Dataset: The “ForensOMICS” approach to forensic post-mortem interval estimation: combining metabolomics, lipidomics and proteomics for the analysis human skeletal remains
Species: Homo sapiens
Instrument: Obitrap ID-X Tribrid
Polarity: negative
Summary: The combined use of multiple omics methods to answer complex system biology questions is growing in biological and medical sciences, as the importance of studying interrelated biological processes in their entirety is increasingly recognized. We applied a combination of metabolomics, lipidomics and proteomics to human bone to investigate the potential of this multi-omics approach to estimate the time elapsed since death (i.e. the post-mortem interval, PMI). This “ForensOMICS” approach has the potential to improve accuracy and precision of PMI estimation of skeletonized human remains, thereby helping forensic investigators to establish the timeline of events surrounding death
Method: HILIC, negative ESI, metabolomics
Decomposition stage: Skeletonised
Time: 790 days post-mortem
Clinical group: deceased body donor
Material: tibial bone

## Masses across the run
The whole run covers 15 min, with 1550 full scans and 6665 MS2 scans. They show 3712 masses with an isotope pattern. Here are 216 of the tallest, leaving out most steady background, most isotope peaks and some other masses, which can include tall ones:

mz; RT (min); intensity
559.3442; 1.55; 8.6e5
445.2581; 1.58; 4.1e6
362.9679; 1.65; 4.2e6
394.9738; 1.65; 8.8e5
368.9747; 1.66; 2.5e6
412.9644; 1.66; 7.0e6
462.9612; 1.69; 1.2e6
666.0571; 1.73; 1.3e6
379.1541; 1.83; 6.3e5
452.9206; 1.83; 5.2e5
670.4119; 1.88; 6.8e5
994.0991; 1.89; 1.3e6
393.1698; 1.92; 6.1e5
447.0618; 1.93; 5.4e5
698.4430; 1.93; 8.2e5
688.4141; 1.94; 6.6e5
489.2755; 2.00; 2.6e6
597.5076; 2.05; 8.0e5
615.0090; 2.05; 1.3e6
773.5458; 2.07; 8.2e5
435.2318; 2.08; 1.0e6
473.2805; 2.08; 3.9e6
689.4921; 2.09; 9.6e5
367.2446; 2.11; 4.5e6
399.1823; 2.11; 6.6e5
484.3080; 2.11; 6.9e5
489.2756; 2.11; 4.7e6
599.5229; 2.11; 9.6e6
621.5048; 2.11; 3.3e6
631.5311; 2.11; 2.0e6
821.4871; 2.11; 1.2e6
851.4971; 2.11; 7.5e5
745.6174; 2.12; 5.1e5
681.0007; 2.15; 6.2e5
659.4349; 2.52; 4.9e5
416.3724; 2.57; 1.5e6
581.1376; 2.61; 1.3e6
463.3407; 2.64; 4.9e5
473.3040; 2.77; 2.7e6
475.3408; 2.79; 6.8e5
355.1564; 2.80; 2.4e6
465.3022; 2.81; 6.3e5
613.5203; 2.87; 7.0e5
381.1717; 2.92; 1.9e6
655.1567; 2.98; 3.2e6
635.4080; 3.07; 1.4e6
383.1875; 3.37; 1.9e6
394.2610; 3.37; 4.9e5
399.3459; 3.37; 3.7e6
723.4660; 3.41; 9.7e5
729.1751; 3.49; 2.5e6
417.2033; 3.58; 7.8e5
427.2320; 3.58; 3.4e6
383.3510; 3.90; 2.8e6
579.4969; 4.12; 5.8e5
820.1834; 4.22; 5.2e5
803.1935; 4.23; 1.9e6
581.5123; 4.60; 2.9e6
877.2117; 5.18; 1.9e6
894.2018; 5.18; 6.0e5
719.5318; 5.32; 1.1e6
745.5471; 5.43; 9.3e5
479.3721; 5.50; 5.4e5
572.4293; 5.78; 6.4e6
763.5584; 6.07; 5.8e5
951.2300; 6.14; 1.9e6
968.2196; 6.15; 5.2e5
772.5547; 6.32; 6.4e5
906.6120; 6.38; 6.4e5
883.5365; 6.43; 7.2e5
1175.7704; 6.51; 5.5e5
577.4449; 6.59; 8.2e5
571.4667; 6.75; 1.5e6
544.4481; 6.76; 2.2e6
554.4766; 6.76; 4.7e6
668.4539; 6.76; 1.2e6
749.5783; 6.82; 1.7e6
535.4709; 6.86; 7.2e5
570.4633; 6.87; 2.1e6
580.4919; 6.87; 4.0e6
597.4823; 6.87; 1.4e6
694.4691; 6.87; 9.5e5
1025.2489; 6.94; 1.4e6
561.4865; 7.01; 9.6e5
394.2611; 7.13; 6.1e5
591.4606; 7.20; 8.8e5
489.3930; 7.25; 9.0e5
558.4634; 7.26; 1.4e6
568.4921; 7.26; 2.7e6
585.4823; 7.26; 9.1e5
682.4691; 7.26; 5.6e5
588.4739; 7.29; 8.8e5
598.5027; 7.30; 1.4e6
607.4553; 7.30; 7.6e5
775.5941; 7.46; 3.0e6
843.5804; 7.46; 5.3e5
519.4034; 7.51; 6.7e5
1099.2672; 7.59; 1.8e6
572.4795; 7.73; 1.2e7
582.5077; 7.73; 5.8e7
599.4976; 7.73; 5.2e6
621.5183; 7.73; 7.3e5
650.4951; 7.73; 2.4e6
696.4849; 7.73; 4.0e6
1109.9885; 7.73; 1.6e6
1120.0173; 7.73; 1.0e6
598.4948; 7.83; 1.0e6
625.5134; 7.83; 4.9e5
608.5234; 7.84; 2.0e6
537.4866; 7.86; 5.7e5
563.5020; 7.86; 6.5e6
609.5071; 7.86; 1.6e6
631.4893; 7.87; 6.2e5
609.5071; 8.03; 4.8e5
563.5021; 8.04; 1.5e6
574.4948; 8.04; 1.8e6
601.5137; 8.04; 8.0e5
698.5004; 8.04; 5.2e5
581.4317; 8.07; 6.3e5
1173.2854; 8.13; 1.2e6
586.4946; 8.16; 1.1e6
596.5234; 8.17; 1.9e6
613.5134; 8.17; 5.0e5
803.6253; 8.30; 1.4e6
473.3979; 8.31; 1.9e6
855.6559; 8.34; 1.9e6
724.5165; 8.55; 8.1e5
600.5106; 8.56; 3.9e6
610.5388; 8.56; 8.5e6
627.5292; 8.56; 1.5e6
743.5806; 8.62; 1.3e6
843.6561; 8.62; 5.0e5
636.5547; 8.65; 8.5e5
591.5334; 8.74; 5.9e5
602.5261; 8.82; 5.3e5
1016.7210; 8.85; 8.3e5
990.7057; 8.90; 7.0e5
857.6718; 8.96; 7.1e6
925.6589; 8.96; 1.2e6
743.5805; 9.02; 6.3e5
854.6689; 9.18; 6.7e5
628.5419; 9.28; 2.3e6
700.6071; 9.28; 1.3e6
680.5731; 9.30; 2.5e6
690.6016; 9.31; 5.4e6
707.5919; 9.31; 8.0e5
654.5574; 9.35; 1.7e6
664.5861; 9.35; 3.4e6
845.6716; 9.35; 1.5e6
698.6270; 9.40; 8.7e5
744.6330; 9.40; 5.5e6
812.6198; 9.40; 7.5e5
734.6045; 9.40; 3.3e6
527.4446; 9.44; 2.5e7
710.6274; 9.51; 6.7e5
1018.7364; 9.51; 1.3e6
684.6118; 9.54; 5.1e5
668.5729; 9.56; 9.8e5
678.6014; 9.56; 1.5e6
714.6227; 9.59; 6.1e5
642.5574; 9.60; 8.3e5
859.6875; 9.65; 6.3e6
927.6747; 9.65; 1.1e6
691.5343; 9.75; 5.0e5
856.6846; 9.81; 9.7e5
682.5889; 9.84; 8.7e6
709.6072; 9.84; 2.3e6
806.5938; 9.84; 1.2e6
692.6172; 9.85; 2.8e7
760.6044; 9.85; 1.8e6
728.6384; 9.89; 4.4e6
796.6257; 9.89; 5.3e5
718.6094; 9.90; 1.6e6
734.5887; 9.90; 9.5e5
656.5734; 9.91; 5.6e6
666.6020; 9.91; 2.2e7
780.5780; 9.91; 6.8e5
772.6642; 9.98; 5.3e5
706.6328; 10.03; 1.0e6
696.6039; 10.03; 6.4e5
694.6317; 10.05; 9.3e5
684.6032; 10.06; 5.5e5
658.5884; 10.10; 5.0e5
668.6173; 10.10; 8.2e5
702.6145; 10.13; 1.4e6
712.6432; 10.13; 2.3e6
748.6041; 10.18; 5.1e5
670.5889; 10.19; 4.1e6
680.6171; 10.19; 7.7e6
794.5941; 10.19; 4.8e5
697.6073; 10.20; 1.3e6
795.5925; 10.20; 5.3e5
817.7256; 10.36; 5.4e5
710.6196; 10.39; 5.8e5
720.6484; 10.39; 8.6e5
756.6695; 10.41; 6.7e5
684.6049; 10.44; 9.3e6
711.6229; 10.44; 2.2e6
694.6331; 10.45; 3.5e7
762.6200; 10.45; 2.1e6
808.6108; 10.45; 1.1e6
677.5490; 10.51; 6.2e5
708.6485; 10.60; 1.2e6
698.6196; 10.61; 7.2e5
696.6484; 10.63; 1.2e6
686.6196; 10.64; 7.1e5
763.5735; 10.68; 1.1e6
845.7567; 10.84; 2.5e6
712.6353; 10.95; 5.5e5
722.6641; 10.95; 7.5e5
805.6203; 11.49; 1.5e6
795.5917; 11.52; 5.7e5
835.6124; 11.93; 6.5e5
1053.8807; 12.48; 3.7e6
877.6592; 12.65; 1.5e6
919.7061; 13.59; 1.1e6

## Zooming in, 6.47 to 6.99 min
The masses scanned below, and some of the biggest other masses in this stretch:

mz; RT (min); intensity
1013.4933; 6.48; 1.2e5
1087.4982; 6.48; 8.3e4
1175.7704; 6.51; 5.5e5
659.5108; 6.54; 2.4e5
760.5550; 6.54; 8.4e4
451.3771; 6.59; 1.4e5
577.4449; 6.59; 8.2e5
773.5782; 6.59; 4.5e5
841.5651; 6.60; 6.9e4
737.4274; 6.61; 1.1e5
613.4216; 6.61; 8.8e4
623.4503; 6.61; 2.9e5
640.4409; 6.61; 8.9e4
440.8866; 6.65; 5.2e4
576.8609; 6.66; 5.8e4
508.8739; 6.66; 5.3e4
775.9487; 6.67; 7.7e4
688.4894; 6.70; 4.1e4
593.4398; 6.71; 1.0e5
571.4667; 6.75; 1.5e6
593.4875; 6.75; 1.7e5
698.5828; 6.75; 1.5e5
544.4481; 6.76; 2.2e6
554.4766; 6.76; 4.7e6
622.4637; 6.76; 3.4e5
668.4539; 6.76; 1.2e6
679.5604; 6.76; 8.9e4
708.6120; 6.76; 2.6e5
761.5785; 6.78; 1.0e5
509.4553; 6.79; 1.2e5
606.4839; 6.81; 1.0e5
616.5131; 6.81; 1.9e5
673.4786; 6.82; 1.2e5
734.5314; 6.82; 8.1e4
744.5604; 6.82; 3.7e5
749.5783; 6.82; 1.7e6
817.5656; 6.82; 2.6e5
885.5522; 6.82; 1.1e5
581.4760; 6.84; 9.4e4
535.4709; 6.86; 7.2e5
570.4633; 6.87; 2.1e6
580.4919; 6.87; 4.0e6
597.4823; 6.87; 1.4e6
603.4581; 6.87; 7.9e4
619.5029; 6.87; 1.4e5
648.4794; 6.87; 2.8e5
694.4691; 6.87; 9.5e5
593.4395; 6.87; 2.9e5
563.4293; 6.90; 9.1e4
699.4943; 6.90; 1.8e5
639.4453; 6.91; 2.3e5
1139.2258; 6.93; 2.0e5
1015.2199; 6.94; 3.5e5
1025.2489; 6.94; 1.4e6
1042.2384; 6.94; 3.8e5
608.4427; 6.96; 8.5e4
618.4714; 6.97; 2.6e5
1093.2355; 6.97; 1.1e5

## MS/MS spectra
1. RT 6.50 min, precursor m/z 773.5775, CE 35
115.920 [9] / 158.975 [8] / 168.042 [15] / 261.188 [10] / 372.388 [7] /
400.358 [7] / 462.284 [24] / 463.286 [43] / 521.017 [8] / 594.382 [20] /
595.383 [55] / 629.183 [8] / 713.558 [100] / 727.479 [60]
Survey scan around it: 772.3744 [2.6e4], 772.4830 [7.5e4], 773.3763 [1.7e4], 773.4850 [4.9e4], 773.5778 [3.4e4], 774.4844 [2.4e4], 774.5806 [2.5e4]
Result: Lipid SM 36:2;O2 (C41H81N2O6P, [M+HCOO]-); chains and positions are not fixed. The spectrum may be mixed.

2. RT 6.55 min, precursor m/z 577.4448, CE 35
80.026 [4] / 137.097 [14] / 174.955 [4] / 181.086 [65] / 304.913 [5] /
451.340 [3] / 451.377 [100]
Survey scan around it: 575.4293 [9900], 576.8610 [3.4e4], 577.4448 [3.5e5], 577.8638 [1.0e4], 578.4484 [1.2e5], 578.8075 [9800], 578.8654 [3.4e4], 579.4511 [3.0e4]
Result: Ranked ion formulas (unconfirmed): C35H61O6- 0.66. The first would be C35H62O6 as [M-H]-. Assuming C35H61O6-: fragments: 451.377 C28H51O4-, 181.086 C10H13O3-, 137.097 C9H13O-.

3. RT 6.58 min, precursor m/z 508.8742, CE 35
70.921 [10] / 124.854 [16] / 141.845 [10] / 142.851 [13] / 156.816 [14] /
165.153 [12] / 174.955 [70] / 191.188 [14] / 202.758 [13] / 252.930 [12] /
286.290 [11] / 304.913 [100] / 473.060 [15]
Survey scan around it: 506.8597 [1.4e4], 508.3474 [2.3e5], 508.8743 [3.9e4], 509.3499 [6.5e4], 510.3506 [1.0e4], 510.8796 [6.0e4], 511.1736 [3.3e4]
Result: Reads as inorganic or metal-containing ion. The spectrum may be mixed.

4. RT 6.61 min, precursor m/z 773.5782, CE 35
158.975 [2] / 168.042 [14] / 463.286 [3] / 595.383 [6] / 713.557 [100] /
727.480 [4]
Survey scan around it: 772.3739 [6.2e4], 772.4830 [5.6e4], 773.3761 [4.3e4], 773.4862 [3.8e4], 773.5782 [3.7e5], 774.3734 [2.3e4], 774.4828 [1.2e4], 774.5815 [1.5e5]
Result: Lipid: SM 36:2;O2 (C41H81N2O6P, [M+HCOO]-).
Annotated peaks:
- 168.042 C4H11NO4P-
- 713.557 C40H78N2O6P- (C2H4O2 lost)

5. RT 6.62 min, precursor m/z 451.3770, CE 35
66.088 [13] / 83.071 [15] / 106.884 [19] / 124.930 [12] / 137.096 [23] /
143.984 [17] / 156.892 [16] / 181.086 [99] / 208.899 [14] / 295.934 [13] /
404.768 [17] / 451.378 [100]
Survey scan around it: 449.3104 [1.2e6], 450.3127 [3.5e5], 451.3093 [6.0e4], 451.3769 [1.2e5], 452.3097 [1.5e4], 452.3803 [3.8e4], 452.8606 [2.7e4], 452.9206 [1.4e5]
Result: Best ion formula, uncertain: C28H51O4-. A better scan would help confirm this.

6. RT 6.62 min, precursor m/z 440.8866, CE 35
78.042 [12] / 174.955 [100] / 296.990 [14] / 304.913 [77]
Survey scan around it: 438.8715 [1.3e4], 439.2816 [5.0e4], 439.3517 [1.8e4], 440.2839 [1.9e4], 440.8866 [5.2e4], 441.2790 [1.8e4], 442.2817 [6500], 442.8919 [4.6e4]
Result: Reads as inorganic or metal-containing ion.

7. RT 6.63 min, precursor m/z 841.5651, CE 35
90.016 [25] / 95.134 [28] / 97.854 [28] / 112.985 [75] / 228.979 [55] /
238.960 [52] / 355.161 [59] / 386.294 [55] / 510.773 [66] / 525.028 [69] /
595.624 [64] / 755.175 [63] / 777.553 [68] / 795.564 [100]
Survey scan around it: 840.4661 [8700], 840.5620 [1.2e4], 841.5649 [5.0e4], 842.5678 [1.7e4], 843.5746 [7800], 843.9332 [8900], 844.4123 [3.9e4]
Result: Elutes with scan 1, and together they fit one molecule, C41H81N2O6P, as [M+HCOO]- there and [M+HCOO+HCOONa]- here. So this ion is probably C43H83N2NaO10P-.
Annotated peaks:
- 112.985 C2H2NaO4-
- 238.960 C5H4O9P-
- 777.553 C42H79N2NaO7P- (CH2O2 + H2O lost)
- 795.564 C42H81N2NaO8P- (CH2O2 lost)

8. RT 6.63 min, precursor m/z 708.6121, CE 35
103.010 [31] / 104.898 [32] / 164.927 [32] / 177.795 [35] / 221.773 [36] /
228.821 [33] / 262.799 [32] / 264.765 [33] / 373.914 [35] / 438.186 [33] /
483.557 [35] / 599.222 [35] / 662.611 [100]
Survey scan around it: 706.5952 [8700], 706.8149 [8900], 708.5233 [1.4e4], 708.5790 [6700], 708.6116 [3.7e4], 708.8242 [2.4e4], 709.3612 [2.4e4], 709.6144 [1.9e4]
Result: Best ion formula, uncertain: C43H82NO6-. A better scan would help confirm this. Much of the strong signal is not assigned to this ion. The spectrum may be mixed.

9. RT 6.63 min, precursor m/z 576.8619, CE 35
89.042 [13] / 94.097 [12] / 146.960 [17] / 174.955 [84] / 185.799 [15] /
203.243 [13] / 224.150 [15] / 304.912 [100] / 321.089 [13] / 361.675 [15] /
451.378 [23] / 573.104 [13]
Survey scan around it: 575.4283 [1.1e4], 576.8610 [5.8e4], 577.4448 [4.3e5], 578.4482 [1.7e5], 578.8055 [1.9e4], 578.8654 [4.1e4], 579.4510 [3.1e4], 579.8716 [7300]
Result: Reads as inorganic or metal-containing ion. The spectrum may be mixed.

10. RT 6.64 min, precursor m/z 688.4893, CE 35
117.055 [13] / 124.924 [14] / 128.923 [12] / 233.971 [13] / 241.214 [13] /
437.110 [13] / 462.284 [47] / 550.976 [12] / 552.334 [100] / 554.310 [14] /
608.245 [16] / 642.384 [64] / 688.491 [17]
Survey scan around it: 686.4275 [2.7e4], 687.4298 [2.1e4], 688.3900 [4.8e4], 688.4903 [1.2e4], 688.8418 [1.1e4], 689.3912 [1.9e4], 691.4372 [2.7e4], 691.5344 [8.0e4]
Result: Ion formula C37H71NO8P-; adduct and structure open. A better scan would help confirm this. Much of the strong signal is not assigned to this ion. The spectrum may be mixed.

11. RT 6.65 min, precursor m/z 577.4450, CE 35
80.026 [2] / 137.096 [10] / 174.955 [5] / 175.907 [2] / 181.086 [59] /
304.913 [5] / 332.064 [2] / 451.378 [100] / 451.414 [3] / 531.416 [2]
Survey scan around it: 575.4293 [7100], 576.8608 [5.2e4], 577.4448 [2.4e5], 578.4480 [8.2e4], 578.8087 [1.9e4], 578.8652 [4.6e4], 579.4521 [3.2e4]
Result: Ranked ion formulas (unconfirmed): C35H61O6- 0.77. The first would be C35H62O6 as [M-H]-. Assuming C35H61O6-: assigned ions: 451.378 C28H51O4-, 181.086 C10H13O3-, 137.096 C9H13O-.

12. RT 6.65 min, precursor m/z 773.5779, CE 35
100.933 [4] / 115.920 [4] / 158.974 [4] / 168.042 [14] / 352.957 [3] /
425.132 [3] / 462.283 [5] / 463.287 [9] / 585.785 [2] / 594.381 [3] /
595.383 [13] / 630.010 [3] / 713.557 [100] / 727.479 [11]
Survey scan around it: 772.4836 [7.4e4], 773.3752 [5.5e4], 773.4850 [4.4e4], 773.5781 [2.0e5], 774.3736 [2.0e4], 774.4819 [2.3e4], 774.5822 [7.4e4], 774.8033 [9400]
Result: Lipid: SM 36:2;O2 (C41H81N2O6P, [M+HCOO]-). Sum composition; the individual chains are not resolved.
Annotated peaks:
- 168.042 C4H11NO4P-
- 713.557 C40H78N2O6P- (C2H4O2 lost)

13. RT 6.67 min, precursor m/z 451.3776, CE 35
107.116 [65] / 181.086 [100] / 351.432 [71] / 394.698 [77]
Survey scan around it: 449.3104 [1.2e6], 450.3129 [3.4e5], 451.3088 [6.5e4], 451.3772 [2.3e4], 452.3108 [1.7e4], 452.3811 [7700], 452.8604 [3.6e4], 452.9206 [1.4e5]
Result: Best ion formula, uncertain: C28H51O4-. A better scan would help confirm this. Much of the strong signal is not assigned to this ion. The spectrum may be mixed.

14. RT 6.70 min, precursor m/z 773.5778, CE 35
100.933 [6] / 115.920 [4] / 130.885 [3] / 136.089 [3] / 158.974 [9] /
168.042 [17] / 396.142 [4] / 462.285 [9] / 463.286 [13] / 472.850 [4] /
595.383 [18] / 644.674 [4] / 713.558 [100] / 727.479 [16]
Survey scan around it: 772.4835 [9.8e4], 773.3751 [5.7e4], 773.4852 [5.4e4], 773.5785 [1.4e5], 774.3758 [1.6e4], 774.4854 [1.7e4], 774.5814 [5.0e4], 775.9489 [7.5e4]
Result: Fragments are those of a sphingomyelin. Mass fits SM 36:2;O2, C41H81N2O6P, as [M+HCOO]-. Sum composition; the individual chains are not resolved.
Annotated peaks:
- 168.042 C4H11NO4P-
- 713.558 C40H78N2O6P- (C2H4O2 lost)

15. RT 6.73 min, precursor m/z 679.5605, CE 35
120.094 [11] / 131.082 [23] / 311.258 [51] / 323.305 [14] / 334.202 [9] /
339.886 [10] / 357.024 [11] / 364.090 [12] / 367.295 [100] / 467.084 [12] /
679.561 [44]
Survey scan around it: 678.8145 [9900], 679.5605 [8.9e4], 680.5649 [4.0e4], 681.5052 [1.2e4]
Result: Best ion formula, uncertain: C40H75N2O6-.
Annotated peaks:
- 131.082 C5H11N2O2-
- 311.258 C19H35O3-
- 323.305 C20H39N2O-
- 334.202 C19H28NO4-
- 367.295 C21H39N2O3-
- 679.561 C40H75N2O6- precursor

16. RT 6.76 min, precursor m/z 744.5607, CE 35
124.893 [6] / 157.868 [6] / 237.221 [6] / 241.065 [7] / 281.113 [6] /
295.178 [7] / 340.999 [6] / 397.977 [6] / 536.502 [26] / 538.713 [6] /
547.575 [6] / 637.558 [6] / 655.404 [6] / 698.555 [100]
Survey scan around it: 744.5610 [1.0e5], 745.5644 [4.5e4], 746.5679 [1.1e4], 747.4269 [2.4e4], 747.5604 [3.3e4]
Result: Ion formula C41H78NO10-; adduct and structure open. Likely class: Sphingolipids.
Annotated peaks:
- 237.221 C16H29O-
- 536.502 C34H66NO3-
- 547.575 C38H75O-
- 698.555 C40H76NO8- (CH2O2 lost)

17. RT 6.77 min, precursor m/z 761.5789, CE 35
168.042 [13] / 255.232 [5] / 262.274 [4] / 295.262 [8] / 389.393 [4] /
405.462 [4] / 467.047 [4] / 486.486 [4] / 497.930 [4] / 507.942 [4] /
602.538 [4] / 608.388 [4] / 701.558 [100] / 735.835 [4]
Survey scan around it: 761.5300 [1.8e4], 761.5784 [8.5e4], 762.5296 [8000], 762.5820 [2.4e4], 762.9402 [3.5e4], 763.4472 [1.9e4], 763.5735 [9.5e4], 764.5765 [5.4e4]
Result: Lipid: SM 35:1;O2 (C40H81N2O6P, [M+HCOO]-).
Annotated peaks:
- 168.042 C4H11NO4P-
- 255.232 C16H31O2-
- 295.262 C19H35O2-
- 486.486 C30H64NO3-
- 701.558 C39H78N2O6P- (C2H4O2 lost)

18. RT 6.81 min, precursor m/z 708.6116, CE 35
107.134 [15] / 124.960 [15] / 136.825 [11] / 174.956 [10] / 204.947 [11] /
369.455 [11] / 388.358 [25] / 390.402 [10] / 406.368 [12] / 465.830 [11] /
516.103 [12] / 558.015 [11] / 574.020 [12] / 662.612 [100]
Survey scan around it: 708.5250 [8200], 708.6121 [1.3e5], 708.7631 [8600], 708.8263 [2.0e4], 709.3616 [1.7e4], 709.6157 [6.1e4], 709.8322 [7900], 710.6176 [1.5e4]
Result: A weak lead: Cer 42:2;O3, C42H81NO4, [M+HCOO]-. A better scan would help confirm this.
Annotated peaks:
- 388.358 C26H46NO-
- 406.368 C26H48NO2-
- 662.612 C42H80NO4- (CH2O2 lost)

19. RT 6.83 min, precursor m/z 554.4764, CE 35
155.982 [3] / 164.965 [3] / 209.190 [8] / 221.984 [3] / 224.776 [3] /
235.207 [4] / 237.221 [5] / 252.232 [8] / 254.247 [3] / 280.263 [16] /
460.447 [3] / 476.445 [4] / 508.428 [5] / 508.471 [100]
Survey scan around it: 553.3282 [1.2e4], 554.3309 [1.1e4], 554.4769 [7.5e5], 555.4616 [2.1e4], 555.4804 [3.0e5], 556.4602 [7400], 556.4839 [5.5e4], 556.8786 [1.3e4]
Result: Ion formula C33H64NO5-; adduct and structure open. Likely class: Sphingolipids.
Annotated peaks:
- 209.190 C14H25O-
- 237.221 C16H29O-
- 252.232 C16H30NO-
- 280.263 C18H34NO-
- 476.445 C31H58NO2- (C2H6O3 lost)
- 508.471 C32H62NO3- (CH2O2 lost)

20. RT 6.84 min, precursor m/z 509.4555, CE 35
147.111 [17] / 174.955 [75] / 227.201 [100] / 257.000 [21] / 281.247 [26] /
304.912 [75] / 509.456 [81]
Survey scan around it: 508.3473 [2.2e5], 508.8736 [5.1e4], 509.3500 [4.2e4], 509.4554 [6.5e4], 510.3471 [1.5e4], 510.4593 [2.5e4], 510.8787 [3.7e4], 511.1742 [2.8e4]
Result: Ion formula C32H61O4-; adduct and structure open. The spectrum may be mixed.

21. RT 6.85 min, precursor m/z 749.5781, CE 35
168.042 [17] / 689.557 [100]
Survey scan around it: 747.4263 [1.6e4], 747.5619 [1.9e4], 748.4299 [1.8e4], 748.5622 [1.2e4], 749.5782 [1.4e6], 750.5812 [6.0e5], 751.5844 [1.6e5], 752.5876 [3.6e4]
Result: Probably SM 34:0;O2, C39H81N2O6P, as [M+HCOO]-.
Annotated peaks:
- 168.042 C4H11NO4P-
- 689.557 C38H78N2O6P- (C2H4O2 lost)

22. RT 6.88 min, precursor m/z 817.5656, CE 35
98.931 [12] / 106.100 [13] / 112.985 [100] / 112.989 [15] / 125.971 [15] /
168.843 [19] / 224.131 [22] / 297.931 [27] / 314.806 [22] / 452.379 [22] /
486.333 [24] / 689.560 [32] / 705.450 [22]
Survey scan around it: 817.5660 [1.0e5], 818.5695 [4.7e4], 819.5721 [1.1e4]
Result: Comes out with scan 21, and together they fit one molecule, C39H81N2O6P, as [M+HCOO]- there and [M+HCOO+HCOONa]- here. The ion is then C41H83N2NaO10P-.
Annotated peaks:
- 112.985 C2H2NaO4-

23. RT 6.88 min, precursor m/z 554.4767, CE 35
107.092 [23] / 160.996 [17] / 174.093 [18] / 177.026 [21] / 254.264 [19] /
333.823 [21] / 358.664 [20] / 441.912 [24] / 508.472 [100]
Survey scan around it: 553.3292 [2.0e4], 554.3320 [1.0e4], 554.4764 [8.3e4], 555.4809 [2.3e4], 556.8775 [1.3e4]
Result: Best ion formula, uncertain: C33H64NO5-. Much of the strong signal is not assigned to this ion.

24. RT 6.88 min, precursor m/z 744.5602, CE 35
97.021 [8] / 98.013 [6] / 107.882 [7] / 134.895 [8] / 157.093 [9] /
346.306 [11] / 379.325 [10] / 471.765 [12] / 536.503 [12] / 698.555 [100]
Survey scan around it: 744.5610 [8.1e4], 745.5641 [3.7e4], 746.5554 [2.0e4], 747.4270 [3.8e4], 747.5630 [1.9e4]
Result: Ion formula C41H78NO10-; adduct and structure open. Likely class: Sphingolipids. A better scan would help confirm this.
Annotated peaks:
- 536.503 C34H66NO3-
- 698.555 C40H76NO8- (CH2O2 lost)

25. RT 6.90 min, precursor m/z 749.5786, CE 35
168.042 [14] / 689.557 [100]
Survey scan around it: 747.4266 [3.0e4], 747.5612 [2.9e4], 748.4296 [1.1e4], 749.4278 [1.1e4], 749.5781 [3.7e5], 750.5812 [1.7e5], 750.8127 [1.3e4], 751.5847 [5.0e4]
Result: Probably PE-Cer 36:0;O2, C38H79N2O6P, as [M+CH3COO]-.
Annotated peaks:
- 168.042 C4H11NO4P-
- 689.557 C38H78N2O6P- (C2H4O2 lost)

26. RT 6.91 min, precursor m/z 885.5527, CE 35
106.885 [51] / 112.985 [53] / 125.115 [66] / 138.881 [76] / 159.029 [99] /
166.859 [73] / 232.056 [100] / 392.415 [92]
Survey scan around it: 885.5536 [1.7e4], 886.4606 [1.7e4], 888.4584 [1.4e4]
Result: Best ion formula, uncertain: C47H82O13P-. A better scan would help confirm this. Much of the strong signal is not assigned to this ion.

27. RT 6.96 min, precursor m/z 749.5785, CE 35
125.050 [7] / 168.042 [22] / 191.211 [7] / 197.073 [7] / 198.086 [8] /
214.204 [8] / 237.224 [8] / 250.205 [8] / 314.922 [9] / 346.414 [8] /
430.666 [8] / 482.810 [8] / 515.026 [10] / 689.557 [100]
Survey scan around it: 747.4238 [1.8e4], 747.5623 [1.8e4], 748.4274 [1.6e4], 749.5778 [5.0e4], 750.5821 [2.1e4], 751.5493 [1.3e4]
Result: Level 3: SM 34:0;O2 | C39H81N2O6P | [M+HCOO]-. Only the total of carbons and double bonds is known.
Annotated peaks:
- 168.042 C4H11NO4P-
- 237.224 C16H29O-
- 689.557 C38H78N2O6P- (C2H4O2 lost)

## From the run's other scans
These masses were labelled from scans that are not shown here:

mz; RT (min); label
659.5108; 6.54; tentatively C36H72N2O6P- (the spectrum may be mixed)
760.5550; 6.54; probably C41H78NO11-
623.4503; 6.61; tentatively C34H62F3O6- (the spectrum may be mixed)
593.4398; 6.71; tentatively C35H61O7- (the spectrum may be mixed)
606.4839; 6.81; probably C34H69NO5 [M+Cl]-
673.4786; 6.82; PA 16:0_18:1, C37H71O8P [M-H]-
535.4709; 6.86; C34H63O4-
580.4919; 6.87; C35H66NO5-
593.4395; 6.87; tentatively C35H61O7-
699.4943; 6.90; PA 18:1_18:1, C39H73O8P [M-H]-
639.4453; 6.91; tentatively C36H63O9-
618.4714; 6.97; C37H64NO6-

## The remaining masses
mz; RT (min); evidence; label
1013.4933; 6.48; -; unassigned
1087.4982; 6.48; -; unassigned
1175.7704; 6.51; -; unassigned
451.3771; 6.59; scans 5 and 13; tentatively C28H51O4-
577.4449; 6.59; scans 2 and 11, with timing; probably [M-H]- of the molecule that gives 623.4503 (tentatively C33H61F3O4)
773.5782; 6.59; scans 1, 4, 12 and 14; likely SM 36:2;O2, C41H81N2O6P [M+HCOO]- (the spectrum may be mixed)
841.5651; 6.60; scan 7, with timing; probably [M+HCOO+HCOONa]- of the molecule that gives 773.5782 (likely SM 36:2;O2)
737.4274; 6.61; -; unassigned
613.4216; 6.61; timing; probably [M+Cl]- of the molecule that gives 623.4503 (tentatively C33H61F3O4)
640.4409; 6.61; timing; probably [M+NO3]- of the molecule that gives 623.4503 (tentatively C33H61F3O4)
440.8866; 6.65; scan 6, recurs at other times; probably an inorganic or metal-containing ion (perhaps background, or a peak's tail)
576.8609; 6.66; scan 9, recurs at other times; probably an inorganic or metal-containing ion (perhaps background, or a peak's tail)
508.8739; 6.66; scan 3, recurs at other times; probably an inorganic or metal-containing ion (perhaps background, or a peak's tail)
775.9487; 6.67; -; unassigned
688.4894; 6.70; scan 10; probably C37H71NO8P- (the spectrum may be mixed)
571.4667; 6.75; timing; probably [M+NO3]- of the molecule that gives 554.4766 (C32H63NO3)
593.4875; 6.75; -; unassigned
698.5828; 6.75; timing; probably [M+Cl]- of the molecule that gives 708.6120 (tentatively Cer 42:2;O3)
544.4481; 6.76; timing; probably [M+Cl]- of the molecule that gives 554.4766 (C32H63NO3)
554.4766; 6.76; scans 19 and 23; C33H64NO5-, which with 544.4481, 571.4667 and 622.4637 fits [M+HCOO]- of C32H63NO3
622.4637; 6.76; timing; probably [M+HCOO+HCOONa]- of the molecule that gives 554.4766 (C32H63NO3)
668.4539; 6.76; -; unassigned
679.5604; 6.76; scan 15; tentatively C40H75N2O6-
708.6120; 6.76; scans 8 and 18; tentatively Cer 42:2;O3, C42H81NO4 [M+HCOO]-
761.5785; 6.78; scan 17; SM 35:1;O2, C40H81N2O6P [M+HCOO]-
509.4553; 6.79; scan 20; probably C32H61O4- (the spectrum may be mixed)
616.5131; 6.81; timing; probably [M+HCOO]- of the molecule that gives 606.4839 (C34H69NO5)
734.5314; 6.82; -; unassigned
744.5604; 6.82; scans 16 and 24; C41H78NO10-
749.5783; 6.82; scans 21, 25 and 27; likely SM 34:0;O2, C39H81N2O6P [M+HCOO]-
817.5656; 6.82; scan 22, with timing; probably [M+HCOO+HCOONa]- of the molecule that gives 749.5783 (likely SM 34:0;O2)
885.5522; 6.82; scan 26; tentatively C47H82O13P- (the spectrum may be mixed)
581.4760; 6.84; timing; probably [M+HCOO]- of the molecule that gives 535.4709 (C34H64O4)
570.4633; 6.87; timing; probably [M+Cl]- of the molecule that gives 580.4919 (C34H65NO3)
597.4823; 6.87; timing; probably [M+NO3]- of the molecule that gives 580.4919 (C34H65NO3)
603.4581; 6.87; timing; probably [M-H+HCOONa]- of the molecule that gives 535.4709 (C34H64O4)
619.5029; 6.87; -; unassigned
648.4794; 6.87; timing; probably [M+HCOO+HCOONa]- of the molecule that gives 580.4919 (C34H65NO3)
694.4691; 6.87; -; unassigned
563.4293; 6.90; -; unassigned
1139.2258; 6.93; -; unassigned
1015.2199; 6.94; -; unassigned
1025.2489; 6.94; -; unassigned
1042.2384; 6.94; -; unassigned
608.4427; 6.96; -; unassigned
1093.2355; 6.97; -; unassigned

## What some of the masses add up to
- At 6.59 min, 2 masses probably come from one molecule, likely SM 36:2;O2 (C41H81N2O6P): 773.5782 [M+HCOO]- and 841.5651 [M+HCOO+HCOONa]-.
- At 6.61 min, 4 masses probably come from one molecule, C33H61F3O4: 623.4503 [M+HCOO]-, 577.4449 [M-H]-, 613.4216 [M+Cl]- and 640.4409 [M+NO3]-.
- At 6.76 min, 2 masses probably come from one molecule, tentatively Cer 42:2;O3 (C42H81NO4): 708.6120 [M+HCOO]- and 698.5828 [M+Cl]-.
- At 6.76 min, 4 masses probably come from one molecule, C32H63NO3: 554.4766 [M+HCOO]-, 544.4481 [M+Cl]-, 571.4667 [M+NO3]- and 622.4637 [M+HCOO+HCOONa]-.
- At 6.81 min, 2 masses probably come from one molecule, C34H69NO5: 606.4839 [M+Cl]- and 616.5131 [M+HCOO]-.
- At 6.82 min, 2 masses probably come from one molecule, likely SM 34:0;O2 (C39H81N2O6P): 749.5783 [M+HCOO]- and 817.5656 [M+HCOO+HCOONa]-.
- At 6.86 min, 3 masses probably come from one molecule, C34H64O4: 535.4709 [M-H]-, 581.4760 [M+HCOO]- and 603.4581 [M-H+HCOONa]-.
- At 6.87 min, 4 masses probably come from one molecule, C34H65NO3: 580.4919 [M+HCOO]-, 570.4633 [M+Cl]-, 597.4823 [M+NO3]- and 648.4794 [M+HCOO+HCOONa]-.